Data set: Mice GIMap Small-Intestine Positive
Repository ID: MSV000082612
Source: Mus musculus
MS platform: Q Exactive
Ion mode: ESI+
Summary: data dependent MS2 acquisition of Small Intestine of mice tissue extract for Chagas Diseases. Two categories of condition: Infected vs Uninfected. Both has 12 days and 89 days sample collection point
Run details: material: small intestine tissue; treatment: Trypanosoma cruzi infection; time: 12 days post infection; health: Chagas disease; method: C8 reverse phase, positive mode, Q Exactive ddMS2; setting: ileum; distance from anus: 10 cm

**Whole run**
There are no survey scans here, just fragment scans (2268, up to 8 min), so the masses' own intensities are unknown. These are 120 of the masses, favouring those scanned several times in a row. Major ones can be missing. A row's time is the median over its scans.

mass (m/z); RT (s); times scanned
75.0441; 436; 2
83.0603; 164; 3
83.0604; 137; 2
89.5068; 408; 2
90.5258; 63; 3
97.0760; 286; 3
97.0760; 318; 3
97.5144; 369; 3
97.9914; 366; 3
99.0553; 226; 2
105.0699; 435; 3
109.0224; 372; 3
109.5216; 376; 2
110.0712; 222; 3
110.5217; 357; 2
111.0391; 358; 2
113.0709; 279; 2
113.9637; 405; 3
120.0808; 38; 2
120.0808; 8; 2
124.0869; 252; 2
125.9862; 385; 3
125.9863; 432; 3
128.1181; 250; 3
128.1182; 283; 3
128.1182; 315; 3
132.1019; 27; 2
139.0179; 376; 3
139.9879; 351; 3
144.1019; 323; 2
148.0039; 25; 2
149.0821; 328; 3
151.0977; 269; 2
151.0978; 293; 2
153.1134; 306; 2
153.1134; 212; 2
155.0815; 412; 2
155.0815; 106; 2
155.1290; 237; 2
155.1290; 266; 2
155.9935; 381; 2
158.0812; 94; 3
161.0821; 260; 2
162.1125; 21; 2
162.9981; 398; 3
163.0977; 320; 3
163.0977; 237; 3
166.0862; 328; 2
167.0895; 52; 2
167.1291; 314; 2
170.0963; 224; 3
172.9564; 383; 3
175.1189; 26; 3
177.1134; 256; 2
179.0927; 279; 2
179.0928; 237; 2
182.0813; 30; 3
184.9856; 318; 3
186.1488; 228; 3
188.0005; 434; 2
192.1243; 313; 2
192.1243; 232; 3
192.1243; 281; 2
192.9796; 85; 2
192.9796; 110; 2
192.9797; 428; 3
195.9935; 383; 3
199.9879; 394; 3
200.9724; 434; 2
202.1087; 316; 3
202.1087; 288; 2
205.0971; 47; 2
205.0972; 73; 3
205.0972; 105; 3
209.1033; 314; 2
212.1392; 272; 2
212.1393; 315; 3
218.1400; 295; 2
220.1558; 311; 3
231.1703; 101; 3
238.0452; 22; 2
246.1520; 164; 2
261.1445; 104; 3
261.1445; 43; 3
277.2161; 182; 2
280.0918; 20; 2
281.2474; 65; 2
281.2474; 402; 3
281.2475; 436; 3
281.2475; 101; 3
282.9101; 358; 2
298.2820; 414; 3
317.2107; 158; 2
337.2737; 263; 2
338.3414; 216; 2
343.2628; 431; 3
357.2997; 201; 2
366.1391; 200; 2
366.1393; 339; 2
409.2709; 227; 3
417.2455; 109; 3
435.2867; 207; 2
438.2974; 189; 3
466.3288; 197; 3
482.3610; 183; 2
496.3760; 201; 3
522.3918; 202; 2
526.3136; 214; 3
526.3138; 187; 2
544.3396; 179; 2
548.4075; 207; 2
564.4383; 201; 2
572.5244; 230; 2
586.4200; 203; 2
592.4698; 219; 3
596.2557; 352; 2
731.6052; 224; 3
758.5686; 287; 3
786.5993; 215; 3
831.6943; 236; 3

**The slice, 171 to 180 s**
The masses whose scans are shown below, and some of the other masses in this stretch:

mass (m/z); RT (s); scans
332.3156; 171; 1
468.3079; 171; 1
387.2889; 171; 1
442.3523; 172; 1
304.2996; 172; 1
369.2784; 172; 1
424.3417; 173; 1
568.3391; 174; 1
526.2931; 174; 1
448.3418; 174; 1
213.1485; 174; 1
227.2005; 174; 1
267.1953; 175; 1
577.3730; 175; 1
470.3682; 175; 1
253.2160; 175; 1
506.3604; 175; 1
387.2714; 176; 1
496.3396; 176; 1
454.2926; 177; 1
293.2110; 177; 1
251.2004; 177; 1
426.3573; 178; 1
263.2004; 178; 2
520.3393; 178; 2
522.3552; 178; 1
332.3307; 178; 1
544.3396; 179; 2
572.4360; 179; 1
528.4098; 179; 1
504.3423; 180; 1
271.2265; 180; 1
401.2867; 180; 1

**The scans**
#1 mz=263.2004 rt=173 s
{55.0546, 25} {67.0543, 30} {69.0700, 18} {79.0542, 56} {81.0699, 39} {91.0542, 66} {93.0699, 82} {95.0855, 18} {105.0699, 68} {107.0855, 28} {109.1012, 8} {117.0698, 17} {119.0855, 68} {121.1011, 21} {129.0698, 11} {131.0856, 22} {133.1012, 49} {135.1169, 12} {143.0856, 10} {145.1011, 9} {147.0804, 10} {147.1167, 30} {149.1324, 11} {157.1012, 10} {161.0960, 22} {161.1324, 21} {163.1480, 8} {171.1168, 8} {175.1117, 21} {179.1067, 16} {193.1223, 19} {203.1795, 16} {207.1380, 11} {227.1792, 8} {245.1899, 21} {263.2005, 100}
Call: Composition C17H27O2+; not identified further.
Fragment ions: m/z 55.0546 C4H7+; m/z 67.0543 C5H7+; m/z 69.0700 C5H9+; m/z 79.0542 C6H7+; m/z 81.0699 C6H9+; m/z 91.0542 C7H7+; m/z 93.0699 C7H9+; m/z 95.0855 C7H11+; m/z 105.0699 C8H9+; m/z 107.0855 C8H11+; m/z 109.1012 C8H13+; m/z 117.0698 C9H9+; m/z 119.0855 C9H11+; m/z 121.1011 C9H13+; m/z 129.0698 C10H9+; m/z 131.0856 C10H11+; m/z 133.1012 C10H13+; m/z 135.1169 C10H15+; m/z 143.0856 C11H11+; m/z 145.1011 C11H13+; m/z 147.0804 C10H11O+; m/z 147.1167 C11H15+; m/z 149.1324 C11H17+; m/z 161.0960 C11H13O+; m/z 161.1324 C12H17+; m/z 163.1480 C12H19+; m/z 175.1117 C12H15O+ (C5H12O lost); m/z 179.1067 C11H15O2+ (C6H12 lost); m/z 193.1223 C12H17O2+ (C5H10 lost); m/z 203.1795 C15H23+ (C2H4O2 lost); m/z 207.1380 C13H19O2+ (C4H8 lost); m/z 227.1792 C17H23+ (2 H2O lost); m/z 245.1899 C17H25O+ (H2O lost); m/z 263.2005 C17H27O2+ (precursor)

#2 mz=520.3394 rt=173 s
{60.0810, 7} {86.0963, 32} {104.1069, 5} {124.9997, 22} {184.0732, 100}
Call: [M+H]+ of LPC 18:2, C26H50NO7P (rule-based lipid annotation). The chain is known only by its carbons and double bonds.
Fragment ions: m/z 60.0810 C3H10N+; m/z 86.0963 C5H12N+; m/z 104.1069 C5H14NO+; m/z 124.9997 C2H6O4P+; m/z 184.0732 C5H15NO4P+

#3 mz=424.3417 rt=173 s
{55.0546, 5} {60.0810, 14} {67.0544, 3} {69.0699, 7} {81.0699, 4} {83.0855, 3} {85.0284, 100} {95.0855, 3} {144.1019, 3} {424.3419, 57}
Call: Composition C25H46NO4+; not identified further. Class: Fatty Acyls.
Fragment ions: m/z 55.0546 C4H7+; m/z 60.0810 C3H10N+; m/z 69.0699 C5H9+; m/z 81.0699 C6H9+; m/z 85.0284 C4H5O2+; m/z 424.3419 C25H46NO4+ (precursor)

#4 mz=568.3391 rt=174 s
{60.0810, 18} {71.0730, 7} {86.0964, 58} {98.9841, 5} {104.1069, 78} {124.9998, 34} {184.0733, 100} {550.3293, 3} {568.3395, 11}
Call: Lipid: LPC 22:6 (C30H50NO7P, [M+H]+).
Fragment ions: m/z 60.0810 C3H10N+; m/z 86.0964 C5H12N+; m/z 98.9841 H4O4P+; m/z 104.1069 C5H14NO+; m/z 124.9998 C2H6O4P+; m/z 184.0733 C5H15NO4P+; m/z 568.3395 C30H51NO7P+ (precursor)

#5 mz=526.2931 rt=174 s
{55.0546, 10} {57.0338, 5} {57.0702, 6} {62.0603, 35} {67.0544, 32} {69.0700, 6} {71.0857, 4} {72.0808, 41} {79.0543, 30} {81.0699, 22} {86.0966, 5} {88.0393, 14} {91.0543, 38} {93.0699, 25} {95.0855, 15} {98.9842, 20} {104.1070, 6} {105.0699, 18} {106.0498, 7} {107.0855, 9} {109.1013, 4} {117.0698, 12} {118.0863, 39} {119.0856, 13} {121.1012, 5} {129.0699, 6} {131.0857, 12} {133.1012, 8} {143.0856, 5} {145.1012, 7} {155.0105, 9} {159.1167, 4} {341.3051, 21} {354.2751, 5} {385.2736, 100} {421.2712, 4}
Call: Fragments are those of a lysophosphatidylethanolamine. Mass fits LPE 22:6, C27H44NO7P, as [M+H]+. Double-bond position and branching are not determined.
Fragment ions: m/z 55.0546 C4H7+; m/z 57.0338 C3H5O+; m/z 57.0702 C4H9+; m/z 62.0603 C2H8NO+; m/z 67.0544 C5H7+; m/z 69.0700 C5H9+; m/z 72.0808 C4H10N+; m/z 79.0543 C6H7+; m/z 81.0699 C6H9+; m/z 88.0393 C3H6NO2+; m/z 91.0543 C7H7+; m/z 93.0699 C7H9+; m/z 95.0855 C7H11+; m/z 98.9842 H4O4P+; m/z 105.0699 C8H9+; m/z 106.0498 C3H8NO3+; m/z 107.0855 C8H11+; m/z 109.1013 C8H13+; m/z 117.0698 C9H9+; m/z 118.0863 C5H12NO2+; m/z 119.0856 C9H11+; m/z 121.1012 C9H13+; m/z 129.0699 C10H9+; m/z 131.0857 C10H11+; m/z 133.1012 C10H13+; m/z 143.0856 C11H11+; m/z 145.1012 C11H13+; m/z 155.0105 C3H8O5P+; m/z 159.1167 C12H15+; m/z 341.3051 C21H41O3+; m/z 385.2736 C25H37O3+

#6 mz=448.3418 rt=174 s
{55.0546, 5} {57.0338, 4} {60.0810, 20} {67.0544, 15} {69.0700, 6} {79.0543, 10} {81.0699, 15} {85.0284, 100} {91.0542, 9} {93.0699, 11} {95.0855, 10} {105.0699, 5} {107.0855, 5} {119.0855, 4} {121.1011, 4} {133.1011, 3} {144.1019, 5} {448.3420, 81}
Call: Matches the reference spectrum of CAR 20:4: C27H45NO4, ion [M+H]+. Class: acylcarnitine.
Fragment ions: m/z 55.0546 C4H7+; m/z 57.0338 C3H5O+; m/z 60.0810 C3H10N+; m/z 67.0544 C5H7+; m/z 69.0700 C5H9+; m/z 79.0543 C6H7+; m/z 81.0699 C6H9+; m/z 85.0284 C4H5O2+; m/z 91.0542 C7H7+; m/z 93.0699 C7H9+; m/z 95.0855 C7H11+; m/z 105.0699 C8H9+; m/z 107.0855 C8H11+; m/z 119.0855 C9H11+; m/z 121.1011 C9H13+; m/z 133.1011 C10H13+; m/z 144.1019 C7H14NO2+; m/z 448.3420 C27H46NO4+ (precursor)

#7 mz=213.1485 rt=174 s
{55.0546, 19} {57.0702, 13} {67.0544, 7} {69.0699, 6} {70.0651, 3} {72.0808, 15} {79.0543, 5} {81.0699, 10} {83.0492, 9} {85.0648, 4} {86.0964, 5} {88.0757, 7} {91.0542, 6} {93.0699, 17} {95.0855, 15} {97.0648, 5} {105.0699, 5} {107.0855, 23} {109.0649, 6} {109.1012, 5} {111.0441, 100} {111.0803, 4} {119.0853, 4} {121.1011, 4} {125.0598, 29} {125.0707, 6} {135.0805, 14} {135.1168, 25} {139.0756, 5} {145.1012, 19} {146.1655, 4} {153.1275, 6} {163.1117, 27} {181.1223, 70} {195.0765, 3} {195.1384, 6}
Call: Composition C12H21O3+; not identified further.
Fragment ions: m/z 55.0546 C4H7+; m/z 57.0702 C4H9+; m/z 67.0544 C5H7+; m/z 69.0699 C5H9+; m/z 79.0543 C6H7+; m/z 81.0699 C6H9+; m/z 83.0492 C5H7O+; m/z 91.0542 C7H7+; m/z 93.0699 C7H9+; m/z 95.0855 C7H11+; m/z 97.0648 C6H9O+; m/z 105.0699 C8H9+; m/z 107.0855 C8H11+; m/z 109.0649 C7H9O+; m/z 109.1012 C8H13+; m/z 111.0441 C6H7O2+; m/z 119.0853 C9H11+; m/z 121.1011 C9H13+ (C3H8O3 lost); m/z 125.0598 C7H9O2+ (C5H12O lost); m/z 135.0805 C9H11O+; m/z 135.1168 C10H15+ (C2H6O3 lost); m/z 139.0756 C8H11O2+ (C4H10O lost); m/z 145.1012 C11H13+; m/z 153.1275 C10H17O+ (C2H4O2 lost); m/z 163.1117 C11H15O+; m/z 181.1223 C11H17O2+ (CH4O lost); m/z 195.1384 C12H19O2+ (H2O lost)

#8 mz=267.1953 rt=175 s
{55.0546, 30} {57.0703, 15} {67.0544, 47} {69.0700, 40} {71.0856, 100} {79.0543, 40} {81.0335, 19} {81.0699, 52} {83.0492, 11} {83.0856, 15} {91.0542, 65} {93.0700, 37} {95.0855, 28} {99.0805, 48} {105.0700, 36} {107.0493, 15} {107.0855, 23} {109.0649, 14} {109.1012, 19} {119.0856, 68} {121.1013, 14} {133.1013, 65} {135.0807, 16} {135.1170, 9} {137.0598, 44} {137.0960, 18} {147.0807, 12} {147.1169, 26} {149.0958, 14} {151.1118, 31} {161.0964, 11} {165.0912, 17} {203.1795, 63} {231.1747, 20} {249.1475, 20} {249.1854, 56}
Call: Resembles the [M+H]+ spectrum of FA 18:3;O (m/z 295.2268); the precursor differs by -C2H4. (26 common, 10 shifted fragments) So [M+H]+ of C16H26O3. Likely change: C2H4 fewer (chain two carbons shorter). The formula is firmer than the structure.
Fragment ions: m/z 55.0546 C4H7+; m/z 57.0703 C4H9+; m/z 67.0544 C5H7+; m/z 69.0700 C5H9+; m/z 71.0856 C5H11+; m/z 79.0543 C6H7+; m/z 81.0335 C5H5O+; m/z 81.0699 C6H9+; m/z 83.0492 C5H7O+; m/z 83.0856 C6H11+; m/z 91.0542 C7H7+; m/z 93.0700 C7H9+; m/z 95.0855 C7H11+; m/z 99.0805 C6H11O+; m/z 105.0700 C8H9+; m/z 107.0493 C7H7O+; m/z 107.0855 C8H11+; m/z 109.0649 C7H9O+; m/z 109.1012 C8H13+; m/z 119.0856 C9H11+; m/z 121.1013 C9H13+; m/z 133.1013 C10H13+; m/z 135.0807 C9H11O+; m/z 135.1170 C10H15+; m/z 137.0960 C9H13O+; m/z 147.1169 C11H15+; m/z 151.1118 C10H15O+; m/z 249.1854 C16H25O2+ (H2O lost)

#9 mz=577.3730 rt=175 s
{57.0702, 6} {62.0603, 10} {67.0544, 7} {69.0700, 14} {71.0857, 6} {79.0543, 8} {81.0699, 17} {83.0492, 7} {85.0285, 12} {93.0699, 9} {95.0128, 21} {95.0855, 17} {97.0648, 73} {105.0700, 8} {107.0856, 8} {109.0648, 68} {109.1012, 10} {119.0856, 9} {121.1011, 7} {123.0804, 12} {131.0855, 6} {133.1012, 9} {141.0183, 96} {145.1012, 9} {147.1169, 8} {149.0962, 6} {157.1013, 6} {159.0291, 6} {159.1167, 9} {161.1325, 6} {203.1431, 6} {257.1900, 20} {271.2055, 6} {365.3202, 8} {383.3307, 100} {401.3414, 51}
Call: Ion C33H53O8+, likely [M+H]+ of C33H52O8; structure open. Class: Steroids and steroid derivatives.
Fragment ions: m/z 57.0702 C4H9+; m/z 67.0544 C5H7+; m/z 69.0700 C5H9+; m/z 71.0857 C5H11+; m/z 79.0543 C6H7+; m/z 81.0699 C6H9+; m/z 83.0492 C5H7O+; m/z 85.0285 C4H5O2+; m/z 93.0699 C7H9+; m/z 95.0128 C5H3O2+; m/z 95.0855 C7H11+; m/z 97.0648 C6H9O+; m/z 105.0700 C8H9+; m/z 107.0856 C8H11+; m/z 109.0648 C7H9O+; m/z 109.1012 C8H13+; m/z 119.0856 C9H11+; m/z 121.1011 C9H13+; m/z 123.0804 C8H11O+; m/z 131.0855 C10H11+; m/z 133.1012 C10H13+; m/z 141.0183 C6H5O4+; m/z 145.1012 C11H13+; m/z 147.1169 C11H15+; m/z 149.0962 C10H13O+; m/z 157.1013 C12H13+; m/z 159.0291 C6H7O5+; m/z 159.1167 C12H15+; m/z 161.1325 C12H17+; m/z 203.1431 C14H19O+; m/z 257.1900 C18H25O+; m/z 271.2055 C19H27O+; m/z 365.3202 C27H41+; m/z 383.3307 C27H43O+; m/z 401.3414 C27H45O2+

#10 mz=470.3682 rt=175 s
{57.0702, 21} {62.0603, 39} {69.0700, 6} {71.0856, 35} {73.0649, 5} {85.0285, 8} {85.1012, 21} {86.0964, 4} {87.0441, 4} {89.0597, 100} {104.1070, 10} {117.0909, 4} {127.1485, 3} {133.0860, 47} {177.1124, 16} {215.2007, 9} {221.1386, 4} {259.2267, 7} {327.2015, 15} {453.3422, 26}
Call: Composition C23H52NO8+; not identified further. Class: Organooxygen compounds.
Fragment ions: m/z 57.0702 C4H9+; m/z 69.0700 C5H9+; m/z 71.0856 C5H11+; m/z 73.0649 C4H9O+; m/z 85.0285 C4H5O2+; m/z 85.1012 C6H13+; m/z 87.0441 C4H7O2+; m/z 89.0597 C4H9O2+; m/z 117.0909 C6H13O2+; m/z 133.0860 C6H13O3+; m/z 177.1124 C8H17O4+; m/z 215.2007 C13H27O2+; m/z 327.2015 C14H31O8+; m/z 453.3422 C23H49O8+ (NH3 lost)

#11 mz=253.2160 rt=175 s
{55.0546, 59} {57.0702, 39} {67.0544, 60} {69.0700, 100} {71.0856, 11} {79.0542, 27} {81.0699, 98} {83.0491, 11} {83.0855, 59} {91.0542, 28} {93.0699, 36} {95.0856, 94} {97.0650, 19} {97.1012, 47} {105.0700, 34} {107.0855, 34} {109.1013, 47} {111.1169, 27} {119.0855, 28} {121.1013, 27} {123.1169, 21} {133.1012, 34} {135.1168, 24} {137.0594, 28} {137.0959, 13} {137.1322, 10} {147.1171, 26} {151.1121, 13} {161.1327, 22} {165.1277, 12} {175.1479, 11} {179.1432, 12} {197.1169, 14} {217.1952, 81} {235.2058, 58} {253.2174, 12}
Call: Composition C16H29O2+; not identified further. Class: Fatty Acyls.
Fragment ions: m/z 55.0546 C4H7+; m/z 57.0702 C4H9+; m/z 67.0544 C5H7+; m/z 69.0700 C5H9+; m/z 71.0856 C5H11+; m/z 79.0542 C6H7+; m/z 81.0699 C6H9+; m/z 83.0491 C5H7O+; m/z 83.0855 C6H11+; m/z 91.0542 C7H7+; m/z 93.0699 C7H9+; m/z 95.0856 C7H11+; m/z 97.0650 C6H9O+; m/z 97.1012 C7H13+; m/z 105.0700 C8H9+; m/z 107.0855 C8H11+; m/z 109.1013 C8H13+; m/z 111.1169 C8H15+; m/z 119.0855 C9H11+; m/z 121.1013 C9H13+; m/z 123.1169 C9H15+; m/z 133.1012 C10H13+; m/z 135.1168 C10H15+; m/z 137.0959 C9H13O+; m/z 137.1322 C10H17+; m/z 151.1121 C10H15O+; m/z 165.1277 C11H17O+ (C5H12O lost); m/z 175.1479 C13H19+; m/z 179.1432 C12H19O+ (C4H10O lost); m/z 217.1952 C16H25+ (2 H2O lost); m/z 235.2058 C16H27O+ (H2O lost); m/z 253.2174 C16H29O2+ (precursor)

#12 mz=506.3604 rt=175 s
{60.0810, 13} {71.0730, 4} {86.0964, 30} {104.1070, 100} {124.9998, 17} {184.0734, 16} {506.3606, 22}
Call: Ion C26H53NO6P+, likely [M+H]+ of C26H52NO6P; structure open. Class: Glycerophospholipids.
Fragment ions: m/z 60.0810 C3H10N+; m/z 86.0964 C5H12N+; m/z 104.1070 C5H14NO+; m/z 124.9998 C2H6O4P+; m/z 184.0734 C5H15NO4P+; m/z 506.3606 C26H53NO6P+ (precursor)

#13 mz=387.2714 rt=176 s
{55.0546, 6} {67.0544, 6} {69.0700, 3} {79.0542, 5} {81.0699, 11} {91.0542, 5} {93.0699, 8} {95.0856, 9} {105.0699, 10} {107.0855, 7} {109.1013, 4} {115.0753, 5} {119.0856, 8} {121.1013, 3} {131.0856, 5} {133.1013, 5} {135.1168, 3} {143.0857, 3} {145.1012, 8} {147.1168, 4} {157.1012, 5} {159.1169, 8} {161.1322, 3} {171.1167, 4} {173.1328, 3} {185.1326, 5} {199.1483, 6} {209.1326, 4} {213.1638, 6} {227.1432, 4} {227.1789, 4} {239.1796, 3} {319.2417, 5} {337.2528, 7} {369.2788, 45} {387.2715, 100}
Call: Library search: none. Formula: undetermined. Fragments with one fitting formula: 173.1328 C13H17+, 171.1167 C13H15+, 161.1322 C12H17+, 159.1169 C12H15+, 157.1012 C12H13+, 147.1168 C11H15+, 145.1012 C11H13+, 143.0857 C11H11+, 135.1168 C10H15+, 133.1013 C10H13+, 131.0856 C10H11+, 121.1013 C9H13+, 119.0856 C9H11+, 115.0753 C6H11O2+, 109.1013 C8H13+, 107.0855 C8H11+, 105.0699 C8H9+, 95.0856 C7H11+, 93.0699 C7H9+, 91.0542 C7H7+, 81.0699 C6H9+, 79.0542 C6H7+, 69.0700 C5H9+, 67.0544 C5H7+, 55.0546 C4H7+.

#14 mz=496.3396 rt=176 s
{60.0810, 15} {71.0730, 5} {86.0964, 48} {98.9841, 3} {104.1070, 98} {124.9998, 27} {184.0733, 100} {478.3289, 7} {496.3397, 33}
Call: Fragments are those of a lysophosphatidylcholine. Mass fits LPC 16:0, C24H50NO7P, as [M+H]+.
Fragment ions: m/z 60.0810 C3H10N+; m/z 86.0964 C5H12N+; m/z 104.1070 C5H14NO+; m/z 124.9998 C2H6O4P+; m/z 184.0733 C5H15NO4P+; m/z 478.3289 C24H49NO6P+ (H2O lost); m/z 496.3397 C24H51NO7P+ (precursor)

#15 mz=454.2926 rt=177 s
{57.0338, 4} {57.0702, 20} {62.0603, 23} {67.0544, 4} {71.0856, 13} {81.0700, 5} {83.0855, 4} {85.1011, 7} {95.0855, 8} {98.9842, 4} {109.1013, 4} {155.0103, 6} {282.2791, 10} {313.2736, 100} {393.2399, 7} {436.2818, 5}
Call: Level 3: LPE 16:0 | C21H44NO7P | [M+H]+.
Fragment ions: m/z 57.0702 C4H9+; m/z 62.0603 C2H8NO+; m/z 71.0856 C5H11+; m/z 81.0700 C6H9+; m/z 85.1011 C6H13+; m/z 95.0855 C7H11+; m/z 98.9842 H4O4P+; m/z 155.0103 C3H8O5P+; m/z 282.2791 C18H36NO+; m/z 313.2736 C19H37O3+; m/z 393.2399 C19H38O6P+ (C2H7NO lost); m/z 436.2818 C21H43NO6P+ (H2O lost)

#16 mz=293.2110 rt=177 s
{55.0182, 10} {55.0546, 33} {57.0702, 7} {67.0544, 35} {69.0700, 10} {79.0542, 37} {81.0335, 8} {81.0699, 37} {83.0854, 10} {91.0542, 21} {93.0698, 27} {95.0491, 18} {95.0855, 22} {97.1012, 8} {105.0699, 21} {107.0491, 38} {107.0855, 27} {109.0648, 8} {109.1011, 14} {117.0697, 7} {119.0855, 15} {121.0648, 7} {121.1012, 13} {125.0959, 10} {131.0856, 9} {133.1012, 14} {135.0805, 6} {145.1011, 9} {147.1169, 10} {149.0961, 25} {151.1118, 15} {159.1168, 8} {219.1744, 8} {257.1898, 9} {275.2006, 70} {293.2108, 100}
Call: Composition C18H29O3+; not identified further. Class: Fatty Acyls.
Fragment ions: m/z 55.0182 C3H3O+; m/z 55.0546 C4H7+; m/z 57.0702 C4H9+; m/z 67.0544 C5H7+; m/z 69.0700 C5H9+; m/z 79.0542 C6H7+; m/z 81.0335 C5H5O+; m/z 81.0699 C6H9+; m/z 83.0854 C6H11+; m/z 91.0542 C7H7+; m/z 93.0698 C7H9+; m/z 95.0491 C6H7O+; m/z 95.0855 C7H11+; m/z 97.1012 C7H13+; m/z 105.0699 C8H9+; m/z 107.0491 C7H7O+; m/z 107.0855 C8H11+; m/z 109.0648 C7H9O+; m/z 109.1011 C8H13+; m/z 117.0697 C9H9+; m/z 119.0855 C9H11+; m/z 121.0648 C8H9O+; m/z 121.1012 C9H13+; m/z 125.0959 C8H13O+; m/z 131.0856 C10H11+; m/z 133.1012 C10H13+; m/z 135.0805 C9H11O+; m/z 145.1011 C11H13+; m/z 147.1169 C11H15+; m/z 149.0961 C10H13O+; m/z 151.1118 C10H15O+; m/z 159.1168 C12H15+; m/z 219.1744 C15H23O+ (C3H6O2 lost); m/z 257.1898 C18H25O+ (2 H2O lost); m/z 275.2006 C18H27O2+ (H2O lost); m/z 293.2108 C18H29O3+ (precursor)

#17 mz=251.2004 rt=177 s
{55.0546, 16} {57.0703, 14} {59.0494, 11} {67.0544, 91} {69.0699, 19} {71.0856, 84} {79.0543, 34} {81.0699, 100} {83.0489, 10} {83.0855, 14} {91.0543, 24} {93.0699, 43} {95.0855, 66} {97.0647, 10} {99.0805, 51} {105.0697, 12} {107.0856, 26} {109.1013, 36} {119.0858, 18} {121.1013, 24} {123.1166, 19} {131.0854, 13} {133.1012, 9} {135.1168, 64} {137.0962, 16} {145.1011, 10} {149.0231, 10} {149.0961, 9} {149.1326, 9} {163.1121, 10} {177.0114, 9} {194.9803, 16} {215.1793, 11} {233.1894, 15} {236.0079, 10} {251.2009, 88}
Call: Composition C16H27O2+; not identified further.
Fragment ions: m/z 55.0546 C4H7+; m/z 57.0703 C4H9+; m/z 59.0494 C3H7O+; m/z 67.0544 C5H7+; m/z 69.0699 C5H9+; m/z 71.0856 C5H11+; m/z 79.0543 C6H7+; m/z 81.0699 C6H9+; m/z 83.0489 C5H7O+; m/z 83.0855 C6H11+; m/z 91.0543 C7H7+; m/z 93.0699 C7H9+; m/z 95.0855 C7H11+; m/z 97.0647 C6H9O+; m/z 99.0805 C6H11O+; m/z 105.0697 C8H9+; m/z 107.0856 C8H11+; m/z 109.1013 C8H13+; m/z 119.0858 C9H11+; m/z 121.1013 C9H13+; m/z 123.1166 C9H15+; m/z 131.0854 C10H11+; m/z 133.1012 C10H13+; m/z 135.1168 C10H15+; m/z 137.0962 C9H13O+; m/z 149.0961 C10H13O+; m/z 149.1326 C11H17+; m/z 163.1121 C11H15O+ (C5H12O lost); m/z 215.1793 C16H23+ (2 H2O lost); m/z 233.1894 C16H25O+ (H2O lost); m/z 251.2009 C16H27O2+ (precursor)

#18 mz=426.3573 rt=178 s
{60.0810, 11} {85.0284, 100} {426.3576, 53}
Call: Composition C25H48NO4+; not identified further. Class: Fatty Acyls.
Fragment ions: m/z 60.0810 C3H10N+; m/z 85.0284 C4H5O2+; m/z 426.3576 C25H48NO4+ (precursor)

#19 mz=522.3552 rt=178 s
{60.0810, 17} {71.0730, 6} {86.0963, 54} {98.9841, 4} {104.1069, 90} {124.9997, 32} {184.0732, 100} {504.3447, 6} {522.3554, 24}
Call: Fragments are those of a lysophosphatidylcholine. Mass fits LPC 18:1, C26H52NO7P, as [M+H]+.
Fragment ions: m/z 60.0810 C3H10N+; m/z 86.0963 C5H12N+; m/z 98.9841 H4O4P+; m/z 104.1069 C5H14NO+; m/z 124.9997 C2H6O4P+; m/z 184.0732 C5H15NO4P+; m/z 504.3447 C26H51NO6P+ (H2O lost); m/z 522.3554 C26H53NO7P+ (precursor)

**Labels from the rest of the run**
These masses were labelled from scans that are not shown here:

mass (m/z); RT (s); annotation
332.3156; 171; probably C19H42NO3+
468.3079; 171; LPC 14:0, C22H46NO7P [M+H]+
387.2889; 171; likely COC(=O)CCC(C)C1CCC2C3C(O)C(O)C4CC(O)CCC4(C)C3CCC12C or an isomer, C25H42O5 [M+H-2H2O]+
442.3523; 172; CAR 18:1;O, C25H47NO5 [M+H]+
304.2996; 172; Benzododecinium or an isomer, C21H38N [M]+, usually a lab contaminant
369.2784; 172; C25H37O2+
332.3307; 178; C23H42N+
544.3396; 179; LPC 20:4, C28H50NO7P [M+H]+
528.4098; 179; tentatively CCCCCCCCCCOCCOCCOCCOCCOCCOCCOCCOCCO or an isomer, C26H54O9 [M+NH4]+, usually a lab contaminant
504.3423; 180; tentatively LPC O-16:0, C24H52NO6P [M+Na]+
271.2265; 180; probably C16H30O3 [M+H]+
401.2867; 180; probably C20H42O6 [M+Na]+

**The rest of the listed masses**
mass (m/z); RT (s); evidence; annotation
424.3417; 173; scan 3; C25H46NO4+
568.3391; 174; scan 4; LPC 22:6, C30H50NO7P [M+H]+
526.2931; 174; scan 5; LPE 22:6, C27H44NO7P [M+H]+
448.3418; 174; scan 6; putatively CAR 20:4, C27H45NO4 [M+H]+
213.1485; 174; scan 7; C12H21O3+
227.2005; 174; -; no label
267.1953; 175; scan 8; probably C16H26O3 [M+H]+
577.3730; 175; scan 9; probably C33H52O8 [M+H]+
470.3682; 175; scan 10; C23H52NO8+
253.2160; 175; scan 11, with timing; probably [M+H-H2O]+ of the molecule that gives 271.2265 (C16H30O3)
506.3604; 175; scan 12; probably C26H52NO6P [M+H]+
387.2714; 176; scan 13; no label
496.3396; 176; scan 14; LPC 16:0, C24H50NO7P [M+H]+
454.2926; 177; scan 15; LPE 16:0, C21H44NO7P [M+H]+
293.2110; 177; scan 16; C18H29O3+
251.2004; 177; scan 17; C16H27O2+
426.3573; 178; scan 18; C25H48NO4+
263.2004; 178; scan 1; C17H27O2+
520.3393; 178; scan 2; LPC 18:2, C26H50NO7P [M+H]+
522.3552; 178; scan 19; LPC 18:1, C26H52NO7P [M+H]+
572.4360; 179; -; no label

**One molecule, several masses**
- At 180 s, 2 masses probably come from one molecule, C16H30O3: 271.2265 [M+H]+ and 253.2160 [M+H-H2O]+.